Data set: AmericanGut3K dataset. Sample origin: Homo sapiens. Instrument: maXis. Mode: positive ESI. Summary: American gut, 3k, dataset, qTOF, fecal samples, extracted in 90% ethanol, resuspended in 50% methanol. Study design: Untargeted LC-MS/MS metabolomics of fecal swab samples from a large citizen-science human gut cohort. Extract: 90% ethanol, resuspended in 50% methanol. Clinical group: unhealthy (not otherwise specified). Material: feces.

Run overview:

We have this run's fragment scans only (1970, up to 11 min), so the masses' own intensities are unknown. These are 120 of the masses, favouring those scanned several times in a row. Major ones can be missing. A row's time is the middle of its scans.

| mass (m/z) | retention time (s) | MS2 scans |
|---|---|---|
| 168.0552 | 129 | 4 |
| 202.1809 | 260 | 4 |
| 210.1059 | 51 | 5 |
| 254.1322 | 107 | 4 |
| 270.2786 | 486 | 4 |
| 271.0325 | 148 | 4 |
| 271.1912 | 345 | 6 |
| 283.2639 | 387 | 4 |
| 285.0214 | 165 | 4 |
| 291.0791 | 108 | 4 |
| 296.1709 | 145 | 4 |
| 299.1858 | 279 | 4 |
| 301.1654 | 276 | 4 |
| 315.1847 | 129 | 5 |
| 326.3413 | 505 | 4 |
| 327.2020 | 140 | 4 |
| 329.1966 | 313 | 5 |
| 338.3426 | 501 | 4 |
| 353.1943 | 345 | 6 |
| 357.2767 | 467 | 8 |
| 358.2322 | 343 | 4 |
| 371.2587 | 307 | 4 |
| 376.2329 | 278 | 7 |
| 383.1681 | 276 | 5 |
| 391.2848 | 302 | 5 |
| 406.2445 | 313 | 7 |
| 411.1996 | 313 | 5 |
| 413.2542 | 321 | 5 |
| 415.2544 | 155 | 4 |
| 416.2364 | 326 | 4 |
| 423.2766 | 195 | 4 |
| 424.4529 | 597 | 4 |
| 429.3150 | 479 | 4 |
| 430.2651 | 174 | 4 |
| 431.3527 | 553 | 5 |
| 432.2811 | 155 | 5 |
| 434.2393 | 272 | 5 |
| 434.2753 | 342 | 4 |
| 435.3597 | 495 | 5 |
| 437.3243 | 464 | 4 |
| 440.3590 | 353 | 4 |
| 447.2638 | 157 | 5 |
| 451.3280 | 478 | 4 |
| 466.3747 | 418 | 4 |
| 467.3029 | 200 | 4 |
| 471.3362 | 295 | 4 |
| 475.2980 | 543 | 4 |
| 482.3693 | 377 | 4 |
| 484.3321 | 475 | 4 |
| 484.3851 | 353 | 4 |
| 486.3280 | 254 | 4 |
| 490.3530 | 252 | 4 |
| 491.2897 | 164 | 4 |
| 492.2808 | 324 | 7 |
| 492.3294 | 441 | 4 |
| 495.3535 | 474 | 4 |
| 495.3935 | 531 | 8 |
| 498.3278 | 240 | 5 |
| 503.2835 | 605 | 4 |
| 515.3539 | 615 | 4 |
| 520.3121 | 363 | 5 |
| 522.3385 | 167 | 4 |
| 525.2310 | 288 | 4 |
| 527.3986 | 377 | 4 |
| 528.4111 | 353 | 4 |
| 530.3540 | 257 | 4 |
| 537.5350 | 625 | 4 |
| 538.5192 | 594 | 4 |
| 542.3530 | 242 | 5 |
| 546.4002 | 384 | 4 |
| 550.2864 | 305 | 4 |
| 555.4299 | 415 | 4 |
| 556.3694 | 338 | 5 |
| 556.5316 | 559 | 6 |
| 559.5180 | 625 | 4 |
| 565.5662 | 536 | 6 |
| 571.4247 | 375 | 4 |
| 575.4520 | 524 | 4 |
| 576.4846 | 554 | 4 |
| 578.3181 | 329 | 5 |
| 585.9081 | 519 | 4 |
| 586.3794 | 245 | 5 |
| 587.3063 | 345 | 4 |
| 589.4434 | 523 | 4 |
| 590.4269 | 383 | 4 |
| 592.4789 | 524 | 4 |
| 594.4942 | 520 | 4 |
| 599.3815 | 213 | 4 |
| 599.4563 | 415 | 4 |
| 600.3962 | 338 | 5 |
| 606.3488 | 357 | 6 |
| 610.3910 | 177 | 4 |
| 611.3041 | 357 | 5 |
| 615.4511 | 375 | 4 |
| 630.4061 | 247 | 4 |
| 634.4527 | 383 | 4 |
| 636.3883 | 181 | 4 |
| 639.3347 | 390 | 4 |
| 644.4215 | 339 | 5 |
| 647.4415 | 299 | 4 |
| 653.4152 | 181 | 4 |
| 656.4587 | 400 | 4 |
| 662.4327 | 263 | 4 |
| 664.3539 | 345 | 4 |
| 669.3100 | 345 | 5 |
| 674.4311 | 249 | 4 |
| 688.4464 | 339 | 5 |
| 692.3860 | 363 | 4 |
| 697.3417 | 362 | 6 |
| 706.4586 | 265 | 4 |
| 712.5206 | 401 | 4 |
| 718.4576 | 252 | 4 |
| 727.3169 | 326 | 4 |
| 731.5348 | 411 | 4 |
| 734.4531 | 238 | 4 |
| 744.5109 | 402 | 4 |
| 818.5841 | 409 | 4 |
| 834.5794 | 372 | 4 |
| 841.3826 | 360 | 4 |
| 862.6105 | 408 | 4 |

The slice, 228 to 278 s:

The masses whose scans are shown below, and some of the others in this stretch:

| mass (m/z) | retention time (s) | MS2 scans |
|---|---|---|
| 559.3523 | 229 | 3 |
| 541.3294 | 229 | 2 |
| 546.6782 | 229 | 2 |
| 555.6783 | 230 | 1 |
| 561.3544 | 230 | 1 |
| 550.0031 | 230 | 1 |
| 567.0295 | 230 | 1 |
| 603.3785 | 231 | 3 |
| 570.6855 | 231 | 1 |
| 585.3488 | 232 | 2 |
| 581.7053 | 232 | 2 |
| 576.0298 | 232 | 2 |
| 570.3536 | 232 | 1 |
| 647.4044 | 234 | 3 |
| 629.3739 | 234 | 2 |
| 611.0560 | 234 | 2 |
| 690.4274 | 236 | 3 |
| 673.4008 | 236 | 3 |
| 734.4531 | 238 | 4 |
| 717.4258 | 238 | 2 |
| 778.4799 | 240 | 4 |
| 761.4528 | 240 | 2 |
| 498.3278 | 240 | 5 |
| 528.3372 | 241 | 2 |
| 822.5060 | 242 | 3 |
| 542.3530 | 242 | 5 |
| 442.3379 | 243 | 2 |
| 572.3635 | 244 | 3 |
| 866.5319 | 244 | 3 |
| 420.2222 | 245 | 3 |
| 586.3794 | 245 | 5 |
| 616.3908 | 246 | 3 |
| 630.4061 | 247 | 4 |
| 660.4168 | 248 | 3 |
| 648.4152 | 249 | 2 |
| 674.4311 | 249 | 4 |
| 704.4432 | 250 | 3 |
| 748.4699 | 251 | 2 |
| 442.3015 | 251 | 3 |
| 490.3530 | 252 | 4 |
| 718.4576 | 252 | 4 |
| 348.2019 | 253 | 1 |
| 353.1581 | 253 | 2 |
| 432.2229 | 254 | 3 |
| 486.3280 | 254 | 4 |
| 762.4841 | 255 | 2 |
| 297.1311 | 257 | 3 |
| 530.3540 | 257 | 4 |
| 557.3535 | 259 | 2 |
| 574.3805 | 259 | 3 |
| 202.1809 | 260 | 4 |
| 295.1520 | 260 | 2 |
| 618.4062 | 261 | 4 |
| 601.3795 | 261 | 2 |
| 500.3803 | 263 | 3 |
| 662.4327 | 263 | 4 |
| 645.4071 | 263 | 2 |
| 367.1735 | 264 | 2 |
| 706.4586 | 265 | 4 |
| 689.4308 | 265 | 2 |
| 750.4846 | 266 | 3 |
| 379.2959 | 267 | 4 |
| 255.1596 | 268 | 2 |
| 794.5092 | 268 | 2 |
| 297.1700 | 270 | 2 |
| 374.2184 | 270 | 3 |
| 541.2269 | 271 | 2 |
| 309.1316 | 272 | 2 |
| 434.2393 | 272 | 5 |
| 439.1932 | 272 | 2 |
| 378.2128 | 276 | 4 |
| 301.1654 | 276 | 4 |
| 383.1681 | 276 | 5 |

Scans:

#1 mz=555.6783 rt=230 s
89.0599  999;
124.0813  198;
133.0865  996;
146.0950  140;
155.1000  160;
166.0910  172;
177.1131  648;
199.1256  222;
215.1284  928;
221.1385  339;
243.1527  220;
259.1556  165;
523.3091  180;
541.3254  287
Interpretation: Small ions: 89.0599 C4H9O2+.

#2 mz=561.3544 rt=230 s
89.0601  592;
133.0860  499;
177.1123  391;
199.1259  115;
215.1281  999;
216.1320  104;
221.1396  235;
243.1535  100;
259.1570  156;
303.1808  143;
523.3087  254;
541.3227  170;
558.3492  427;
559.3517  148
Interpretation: Small ions: 89.0601 C4H9O2+.

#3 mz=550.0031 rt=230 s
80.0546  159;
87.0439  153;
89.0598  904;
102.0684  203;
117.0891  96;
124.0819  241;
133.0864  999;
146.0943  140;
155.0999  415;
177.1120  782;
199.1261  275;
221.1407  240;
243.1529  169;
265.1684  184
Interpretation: Small ions: 89.0598 C4H9O2+, 87.0439 C4H7O2+.

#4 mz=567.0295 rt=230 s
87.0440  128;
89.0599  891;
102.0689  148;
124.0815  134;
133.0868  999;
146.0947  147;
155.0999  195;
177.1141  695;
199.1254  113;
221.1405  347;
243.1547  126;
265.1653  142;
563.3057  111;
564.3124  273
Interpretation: Small ions: 89.0599 C4H9O2+, 87.0440 C4H7O2+.

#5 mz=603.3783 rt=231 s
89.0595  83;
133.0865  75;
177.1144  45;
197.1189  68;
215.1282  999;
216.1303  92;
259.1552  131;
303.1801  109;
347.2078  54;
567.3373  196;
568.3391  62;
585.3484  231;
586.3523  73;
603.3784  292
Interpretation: Small ions: 89.0595 C4H9O2+.

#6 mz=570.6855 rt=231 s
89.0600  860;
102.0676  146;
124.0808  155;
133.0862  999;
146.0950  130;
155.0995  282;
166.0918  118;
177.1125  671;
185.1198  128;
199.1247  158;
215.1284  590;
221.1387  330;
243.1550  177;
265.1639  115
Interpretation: Small ions: 89.0600 C4H9O2+.

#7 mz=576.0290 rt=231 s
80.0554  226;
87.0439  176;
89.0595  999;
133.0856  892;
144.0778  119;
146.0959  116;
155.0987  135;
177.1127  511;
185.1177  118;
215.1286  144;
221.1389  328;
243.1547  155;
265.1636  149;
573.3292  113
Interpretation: Small ions: 146.0959 C10H12N+, 89.0595 C4H9O2+, 87.0439 C4H7O2+.

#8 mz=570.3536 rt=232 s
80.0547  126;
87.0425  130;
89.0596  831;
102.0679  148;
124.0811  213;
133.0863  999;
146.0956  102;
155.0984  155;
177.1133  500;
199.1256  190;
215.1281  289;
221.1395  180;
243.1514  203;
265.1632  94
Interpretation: Small ions: 146.0956 C10H12N+, 89.0596 C4H9O2+.

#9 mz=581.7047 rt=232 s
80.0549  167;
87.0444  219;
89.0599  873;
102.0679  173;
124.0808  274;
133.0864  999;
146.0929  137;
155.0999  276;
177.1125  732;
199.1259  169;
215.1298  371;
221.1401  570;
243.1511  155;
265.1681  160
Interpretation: Small ions: 89.0599 C4H9O2+, 87.0444 C4H7O2+.

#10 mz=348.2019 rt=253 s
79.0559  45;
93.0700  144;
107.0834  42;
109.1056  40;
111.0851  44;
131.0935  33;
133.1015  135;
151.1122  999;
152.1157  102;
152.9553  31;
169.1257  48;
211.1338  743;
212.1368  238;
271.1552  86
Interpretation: Ion C16H30NO7+, likely [M+NH4]+ of C16H26O7; structure open. (p = 0.94).
Peak assignments: 93.0700 C7H9+; 151.1122 C10H15O+; 211.1338 C12H19O3+; 271.1552 C14H23O5+

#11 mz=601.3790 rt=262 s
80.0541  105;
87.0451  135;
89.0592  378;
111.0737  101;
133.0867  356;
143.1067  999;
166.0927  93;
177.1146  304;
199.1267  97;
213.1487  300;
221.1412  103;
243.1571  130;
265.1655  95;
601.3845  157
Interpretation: Ion formula C28H57O13+; adduct and structure open. (p = 0.92).
Peak assignments: 89.0592 C4H9O2+; 143.1067 C8H15O2+; 213.1487 C12H21O3+; 243.1571 C13H23O4+; 265.1655 C12H25O6+; 601.3845 C28H57O13+ precursor

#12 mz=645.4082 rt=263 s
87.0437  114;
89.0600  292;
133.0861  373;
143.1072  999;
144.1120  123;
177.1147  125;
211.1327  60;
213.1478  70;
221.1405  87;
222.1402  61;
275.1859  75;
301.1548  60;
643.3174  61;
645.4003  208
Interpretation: Tentatively CCCCCC(=O)OCCOCCOCCOCCOCCOCCOCCOCCOCCOCCOCCOCCO (C30H60O14, [M+H]+). (p = 0.56).
Peak assignments: 87.0437 C4H7O2+; 89.0600 C4H9O2+; 143.1072 C8H15O2+; 211.1327 C12H19O3+; 213.1478 C12H21O3+; 275.1859 C14H27O5+; 645.4003 C30H61O14+ precursor
Candidates for C30H60O14 [M+H]+, with the chance of each: CCCCCC(=O)OCCOCCOCCOCCOCCOCCOCCOCCOCCOCCOCCOCCO (0.56); not listed (0.44)

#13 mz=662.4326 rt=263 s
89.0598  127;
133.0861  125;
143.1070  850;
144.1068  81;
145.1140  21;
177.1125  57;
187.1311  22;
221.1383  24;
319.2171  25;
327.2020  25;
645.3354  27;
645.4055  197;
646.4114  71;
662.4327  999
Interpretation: Appears at about the same time as scan 12, and the two masses fit one molecule, C30H60O14, as [M+H]+ there and [M+NH4]+ here. [M+NH4]+ of C30H60O14, probably CCCCCC(=O)OCCOCCOCCOCCOCCOCCOCCOCCOCCOCCOCCOCCO. (p = 0.70). Class: Fatty Acyls.
Peak assignments: 89.0598 C4H9O2+ from *CCOCCO; 143.1070 C8H15O2+ from *CCOC(=O)CCCCC; 645.4055 C30H61O14+; 662.4327 C30H64NO14+ precursor
Candidates for C30H60O14 [M+NH4]+, with the chance of each: CCCCCC(=O)OCCOCCOCCOCCOCCOCCOCCOCCOCCOCCOCCOCCO (0.70); not listed (0.30)

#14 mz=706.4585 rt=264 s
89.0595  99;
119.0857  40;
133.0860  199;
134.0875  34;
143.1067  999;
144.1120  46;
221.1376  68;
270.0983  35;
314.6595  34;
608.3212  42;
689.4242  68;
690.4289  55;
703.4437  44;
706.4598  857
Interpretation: Tentative composition C32H68NO15+. (p = 0.60).
Peak assignments: 89.0595 C4H9O2+; 119.0857 C9H11+; 143.1067 C8H15O2+; 221.1376 C10H21O5+; 690.4289 C31H64NO15+; 706.4598 C32H68NO15+ precursor

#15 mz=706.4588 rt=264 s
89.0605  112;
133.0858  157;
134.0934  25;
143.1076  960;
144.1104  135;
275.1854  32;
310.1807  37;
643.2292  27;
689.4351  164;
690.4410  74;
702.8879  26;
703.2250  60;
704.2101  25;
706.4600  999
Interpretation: Tentative composition C32H68NO15+. This scan alone may not settle the call.

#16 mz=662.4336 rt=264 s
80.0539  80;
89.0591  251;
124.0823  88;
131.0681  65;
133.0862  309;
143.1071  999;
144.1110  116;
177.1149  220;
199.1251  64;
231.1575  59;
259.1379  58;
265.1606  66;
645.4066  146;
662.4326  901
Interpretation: Elutes with scan 12, and the two masses fit one molecule, C30H60O14, as [M+H]+ there and [M+NH4]+ here. So this ion is probably C30H64NO14+.
Peak assignments: 89.0591 C4H9O2+; 143.1071 C8H15O2+; 231.1575 C12H23O4+; 645.4066 C30H61O14+; 662.4326 C30H64NO14+ precursor

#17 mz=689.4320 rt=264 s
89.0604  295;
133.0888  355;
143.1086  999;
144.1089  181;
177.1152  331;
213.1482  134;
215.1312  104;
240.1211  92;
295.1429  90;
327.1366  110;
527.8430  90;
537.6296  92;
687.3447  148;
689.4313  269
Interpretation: Tentative composition C32H65O15+. Another ion of the same compound would help confirm this. Much of the strong signal is not assigned to this ion.

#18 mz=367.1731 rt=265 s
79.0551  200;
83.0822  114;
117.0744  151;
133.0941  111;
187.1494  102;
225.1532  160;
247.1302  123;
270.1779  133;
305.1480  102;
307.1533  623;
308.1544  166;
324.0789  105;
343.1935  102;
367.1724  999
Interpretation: Tentative composition C17H28NaO7+. This scan alone may not settle the call.

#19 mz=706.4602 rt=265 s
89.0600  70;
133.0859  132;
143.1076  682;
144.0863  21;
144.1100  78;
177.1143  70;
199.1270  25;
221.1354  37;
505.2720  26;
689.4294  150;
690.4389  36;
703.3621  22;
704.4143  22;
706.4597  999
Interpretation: Tentative composition C32H68NO15+. This scan alone may not settle the call.

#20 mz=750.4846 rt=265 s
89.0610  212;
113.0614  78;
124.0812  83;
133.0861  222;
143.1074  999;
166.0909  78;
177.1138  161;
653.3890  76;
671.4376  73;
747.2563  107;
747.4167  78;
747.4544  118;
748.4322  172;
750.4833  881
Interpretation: Tentative composition C34H72NO16+. This scan alone may not settle the call.

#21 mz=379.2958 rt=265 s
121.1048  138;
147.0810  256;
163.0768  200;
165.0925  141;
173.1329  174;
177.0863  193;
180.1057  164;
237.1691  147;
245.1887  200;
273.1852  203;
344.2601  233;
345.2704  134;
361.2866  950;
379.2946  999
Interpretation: Tentative composition C22H39N2O3+. This scan alone may not settle the call.

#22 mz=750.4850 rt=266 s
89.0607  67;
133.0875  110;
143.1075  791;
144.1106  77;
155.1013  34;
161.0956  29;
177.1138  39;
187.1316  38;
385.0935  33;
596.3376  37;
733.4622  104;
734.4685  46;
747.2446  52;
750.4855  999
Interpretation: Tentative composition C34H72NO16+. This scan alone may not settle the call.

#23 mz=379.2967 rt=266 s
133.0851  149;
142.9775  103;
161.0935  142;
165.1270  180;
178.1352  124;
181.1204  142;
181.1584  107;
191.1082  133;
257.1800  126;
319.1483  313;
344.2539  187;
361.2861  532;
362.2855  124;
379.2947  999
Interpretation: Tentative composition C22H39N2O3+. This scan alone may not settle the call.

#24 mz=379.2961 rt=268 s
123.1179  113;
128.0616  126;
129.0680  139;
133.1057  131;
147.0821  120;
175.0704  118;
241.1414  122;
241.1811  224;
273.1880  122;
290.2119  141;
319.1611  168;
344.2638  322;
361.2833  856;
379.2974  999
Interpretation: Tentative composition C22H39N2O3+.

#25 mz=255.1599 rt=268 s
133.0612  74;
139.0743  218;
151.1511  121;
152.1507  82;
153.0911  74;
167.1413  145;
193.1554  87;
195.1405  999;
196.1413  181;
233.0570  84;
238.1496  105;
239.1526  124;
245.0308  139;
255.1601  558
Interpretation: Tentative composition C14H23O4+. This scan alone may not settle the call. Much of the strong signal is not assigned to this ion.

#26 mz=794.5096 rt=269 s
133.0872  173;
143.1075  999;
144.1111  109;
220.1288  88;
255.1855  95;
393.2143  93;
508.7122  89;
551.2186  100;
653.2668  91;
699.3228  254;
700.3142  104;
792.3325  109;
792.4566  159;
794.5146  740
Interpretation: Unassigned.

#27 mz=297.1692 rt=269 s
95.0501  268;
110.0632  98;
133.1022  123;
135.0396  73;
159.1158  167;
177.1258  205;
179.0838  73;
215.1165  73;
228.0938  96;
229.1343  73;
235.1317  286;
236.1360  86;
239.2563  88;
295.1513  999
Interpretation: Tentative composition C16H25O5+. This scan alone may not settle the call.

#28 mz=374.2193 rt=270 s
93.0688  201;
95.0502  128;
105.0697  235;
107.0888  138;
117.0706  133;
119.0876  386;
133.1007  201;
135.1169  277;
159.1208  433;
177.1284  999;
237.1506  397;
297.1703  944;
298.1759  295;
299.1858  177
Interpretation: Tentative composition C18H32NO7+. This scan alone may not settle the call.

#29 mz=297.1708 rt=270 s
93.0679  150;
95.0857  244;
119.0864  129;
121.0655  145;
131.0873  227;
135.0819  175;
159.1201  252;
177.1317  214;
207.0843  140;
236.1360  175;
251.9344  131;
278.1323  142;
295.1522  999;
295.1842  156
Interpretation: Tentative composition C16H25O5+. This scan alone may not settle the call.

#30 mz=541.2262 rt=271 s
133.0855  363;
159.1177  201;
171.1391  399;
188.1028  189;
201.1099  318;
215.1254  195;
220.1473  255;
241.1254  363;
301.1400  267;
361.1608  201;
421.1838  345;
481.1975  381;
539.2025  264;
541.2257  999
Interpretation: Precursor loses C6H12O6 to 361.1608.

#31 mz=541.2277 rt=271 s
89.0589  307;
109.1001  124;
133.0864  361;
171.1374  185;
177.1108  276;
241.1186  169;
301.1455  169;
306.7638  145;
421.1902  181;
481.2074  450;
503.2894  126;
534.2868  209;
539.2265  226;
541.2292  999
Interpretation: Precursor loses C2H4O2 to 481.2074. Small ions: 89.0589 C4H9O2+.

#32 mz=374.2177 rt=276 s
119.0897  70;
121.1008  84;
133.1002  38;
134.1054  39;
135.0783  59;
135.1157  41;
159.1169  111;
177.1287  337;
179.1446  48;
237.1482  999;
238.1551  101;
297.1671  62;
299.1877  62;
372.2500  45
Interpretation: Ion formula C18H32NO7+; adduct and structure open. This scan alone may not settle the call. (p = 0.92).
Peak assignments: 121.1008 C9H13+; 135.1157 C10H15+; 159.1169 C12H15+; 237.1482 C14H21O3+; 238.1551 C14H22O3+•; 297.1671 C16H25O5+

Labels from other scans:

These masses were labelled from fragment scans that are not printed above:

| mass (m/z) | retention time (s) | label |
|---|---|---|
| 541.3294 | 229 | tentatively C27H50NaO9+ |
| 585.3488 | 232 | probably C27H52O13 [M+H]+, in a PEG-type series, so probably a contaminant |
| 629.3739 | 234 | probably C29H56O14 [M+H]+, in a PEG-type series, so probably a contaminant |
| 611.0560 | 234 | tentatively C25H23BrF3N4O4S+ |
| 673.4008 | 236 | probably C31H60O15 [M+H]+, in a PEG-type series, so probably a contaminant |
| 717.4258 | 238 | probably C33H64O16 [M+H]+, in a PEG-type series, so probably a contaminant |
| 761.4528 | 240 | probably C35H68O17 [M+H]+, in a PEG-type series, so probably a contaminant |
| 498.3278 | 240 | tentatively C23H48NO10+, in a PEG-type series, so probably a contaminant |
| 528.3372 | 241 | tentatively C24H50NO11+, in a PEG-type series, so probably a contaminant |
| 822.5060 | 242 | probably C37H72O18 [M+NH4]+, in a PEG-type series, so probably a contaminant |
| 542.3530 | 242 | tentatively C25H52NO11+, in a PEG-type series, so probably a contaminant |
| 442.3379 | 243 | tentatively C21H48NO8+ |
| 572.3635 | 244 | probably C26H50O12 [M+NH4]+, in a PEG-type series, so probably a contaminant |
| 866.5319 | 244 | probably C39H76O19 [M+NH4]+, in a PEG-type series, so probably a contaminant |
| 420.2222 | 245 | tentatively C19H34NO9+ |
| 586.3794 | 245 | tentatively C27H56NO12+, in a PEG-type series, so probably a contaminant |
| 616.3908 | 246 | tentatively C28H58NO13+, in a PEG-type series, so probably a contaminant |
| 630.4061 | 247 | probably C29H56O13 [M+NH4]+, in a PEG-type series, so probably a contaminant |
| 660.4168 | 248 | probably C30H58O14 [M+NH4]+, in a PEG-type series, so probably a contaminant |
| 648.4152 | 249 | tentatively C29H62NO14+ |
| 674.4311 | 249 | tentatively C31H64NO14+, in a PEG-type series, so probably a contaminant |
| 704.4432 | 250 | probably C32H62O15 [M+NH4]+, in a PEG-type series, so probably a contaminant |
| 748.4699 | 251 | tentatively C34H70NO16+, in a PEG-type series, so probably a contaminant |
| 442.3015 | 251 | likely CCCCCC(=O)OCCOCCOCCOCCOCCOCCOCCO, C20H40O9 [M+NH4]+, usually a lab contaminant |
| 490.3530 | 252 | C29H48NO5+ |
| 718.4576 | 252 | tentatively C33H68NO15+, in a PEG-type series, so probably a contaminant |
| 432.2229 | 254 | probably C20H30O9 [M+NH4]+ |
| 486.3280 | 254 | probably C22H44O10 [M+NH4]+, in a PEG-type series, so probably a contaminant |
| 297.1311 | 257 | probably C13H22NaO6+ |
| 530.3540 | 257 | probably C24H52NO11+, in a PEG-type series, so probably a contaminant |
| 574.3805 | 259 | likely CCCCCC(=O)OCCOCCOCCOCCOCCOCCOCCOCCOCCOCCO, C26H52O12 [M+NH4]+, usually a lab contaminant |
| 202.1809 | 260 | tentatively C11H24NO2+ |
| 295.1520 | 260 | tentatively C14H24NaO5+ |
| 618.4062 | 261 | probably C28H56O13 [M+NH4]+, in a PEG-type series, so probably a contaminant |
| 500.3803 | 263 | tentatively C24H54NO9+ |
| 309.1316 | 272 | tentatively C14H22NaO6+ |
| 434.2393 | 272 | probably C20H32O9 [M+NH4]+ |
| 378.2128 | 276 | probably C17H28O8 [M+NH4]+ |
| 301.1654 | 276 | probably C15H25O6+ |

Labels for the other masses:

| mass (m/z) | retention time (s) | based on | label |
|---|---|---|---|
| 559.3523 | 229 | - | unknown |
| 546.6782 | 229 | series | probably an ethoxylated polymer, one of a series with steps of C2H4O |
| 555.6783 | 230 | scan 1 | unknown |
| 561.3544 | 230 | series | probably an ethoxylated polymer, one of a series with steps of C2H4O |
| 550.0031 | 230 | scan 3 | unknown |
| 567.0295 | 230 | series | probably an ethoxylated polymer, one of a series with steps of C2H4O |
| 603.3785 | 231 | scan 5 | unknown |
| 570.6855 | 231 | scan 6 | unknown |
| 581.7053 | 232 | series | probably an ethoxylated polymer, one of a series with steps of C2H4O |
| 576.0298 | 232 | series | probably an ethoxylated polymer, one of a series with steps of C2H4O |
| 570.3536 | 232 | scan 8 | unknown |
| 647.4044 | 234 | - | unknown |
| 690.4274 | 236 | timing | probably [M+NH4]+ of the molecule that gives 673.4008 (C31H60O15), in a PEG-type series, so probably a contaminant |
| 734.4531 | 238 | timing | probably [M+NH4]+ of the molecule that gives 717.4258 (C33H64O16), in a PEG-type series, so probably a contaminant |
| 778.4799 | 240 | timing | probably [M+NH4]+ of the molecule that gives 761.4528 (C35H68O17), in a PEG-type series, so probably a contaminant |
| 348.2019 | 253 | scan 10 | probably C16H26O7 [M+NH4]+ |
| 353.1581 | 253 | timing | probably [M+Na]+ of the molecule that gives 348.2019 (C16H26O7) |
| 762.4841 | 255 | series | probably an ethoxylated polymer, one of a series with steps of C2H4O |
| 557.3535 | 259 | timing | probably [M+H]+ of the molecule that gives 574.3805 (likely CCCCCC(=O)OCCOCCOCCOCCOCCOCCOCCOCCOCCOCCO), usually a lab contaminant |
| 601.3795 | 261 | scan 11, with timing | probably [M+H]+ of the molecule that gives 618.4062 (C28H56O13), in a PEG-type series, so probably a contaminant |
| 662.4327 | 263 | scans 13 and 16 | likely CCCCCC(=O)OCCOCCOCCOCCOCCOCCOCCOCCOCCOCCOCCOCCO, C30H60O14 [M+NH4]+, usually a lab contaminant |
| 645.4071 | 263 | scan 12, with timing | probably [M+H]+ of the molecule that gives 662.4327 (C30H60O14), usually a lab contaminant |
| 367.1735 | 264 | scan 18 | tentatively C17H28NaO7+ |
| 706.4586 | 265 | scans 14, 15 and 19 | tentatively C32H68NO15+, in a PEG-type series, so probably a contaminant |
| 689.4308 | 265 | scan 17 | tentatively C32H65O15+ (the spectrum may be mixed), in a PEG-type series, so probably a contaminant |
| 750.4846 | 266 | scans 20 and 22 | tentatively C34H72NO16+, in a PEG-type series, so probably a contaminant |
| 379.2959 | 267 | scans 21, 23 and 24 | tentatively C22H39N2O3+ |
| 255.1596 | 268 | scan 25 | tentatively C14H23O4+ (the spectrum may be mixed) |
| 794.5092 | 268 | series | probably an ethoxylated polymer, one of a series with steps of C2H4O |
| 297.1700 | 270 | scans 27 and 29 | tentatively C16H25O5+ |
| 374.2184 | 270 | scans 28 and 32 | tentatively C18H32NO7+ |
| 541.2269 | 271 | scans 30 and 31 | unknown |
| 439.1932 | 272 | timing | probably [M+Na]+ of the molecule that gives 434.2393 (C20H32O9) |
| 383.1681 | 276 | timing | probably [M+Na]+ of the molecule that gives 378.2128 (C17H28O8) |

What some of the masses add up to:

- At 236 s, 2 masses probably come from one molecule, C31H60O15, in a PEG-type series, so probably a contaminant: 673.4008 [M+H]+ and 690.4274 [M+NH4]+.
- At 238 s, 2 masses probably come from one molecule, C33H64O16, in a PEG-type series, so probably a contaminant: 717.4258 [M+H]+ and 734.4531 [M+NH4]+.
- At 240 s, 2 masses probably come from one molecule, C35H68O17, in a PEG-type series, so probably a contaminant: 761.4528 [M+H]+ and 778.4799 [M+NH4]+.
- At 253 s, 2 masses probably come from one molecule, C16H26O7: 348.2019 [M+NH4]+ and 353.1581 [M+Na]+.
- At 259 s, 2 masses probably come from one molecule, likely CCCCCC(=O)OCCOCCOCCOCCOCCOCCOCCOCCOCCOCCO (C26H52O12), usually a lab contaminant: 574.3805 [M+NH4]+ and 557.3535 [M+H]+.
- At 261 s, 2 masses probably come from one molecule, C28H56O13, in a PEG-type series, so probably a contaminant: 618.4062 [M+NH4]+ and 601.3795 [M+H]+.
- At 263 s, 2 masses probably come from one molecule, likely CCCCCC(=O)OCCOCCOCCOCCOCCOCCOCCOCCOCCOCCOCCOCCO (C30H60O14), usually a lab contaminant: 662.4327 [M+NH4]+ and 645.4071 [M+H]+.
- At 272 s, 2 masses probably come from one molecule, C20H32O9: 434.2393 [M+NH4]+ and 439.1932 [M+Na]+.
- At 276 s, 2 masses probably come from one molecule, C17H28O8: 378.2128 [M+NH4]+ and 383.1681 [M+Na]+.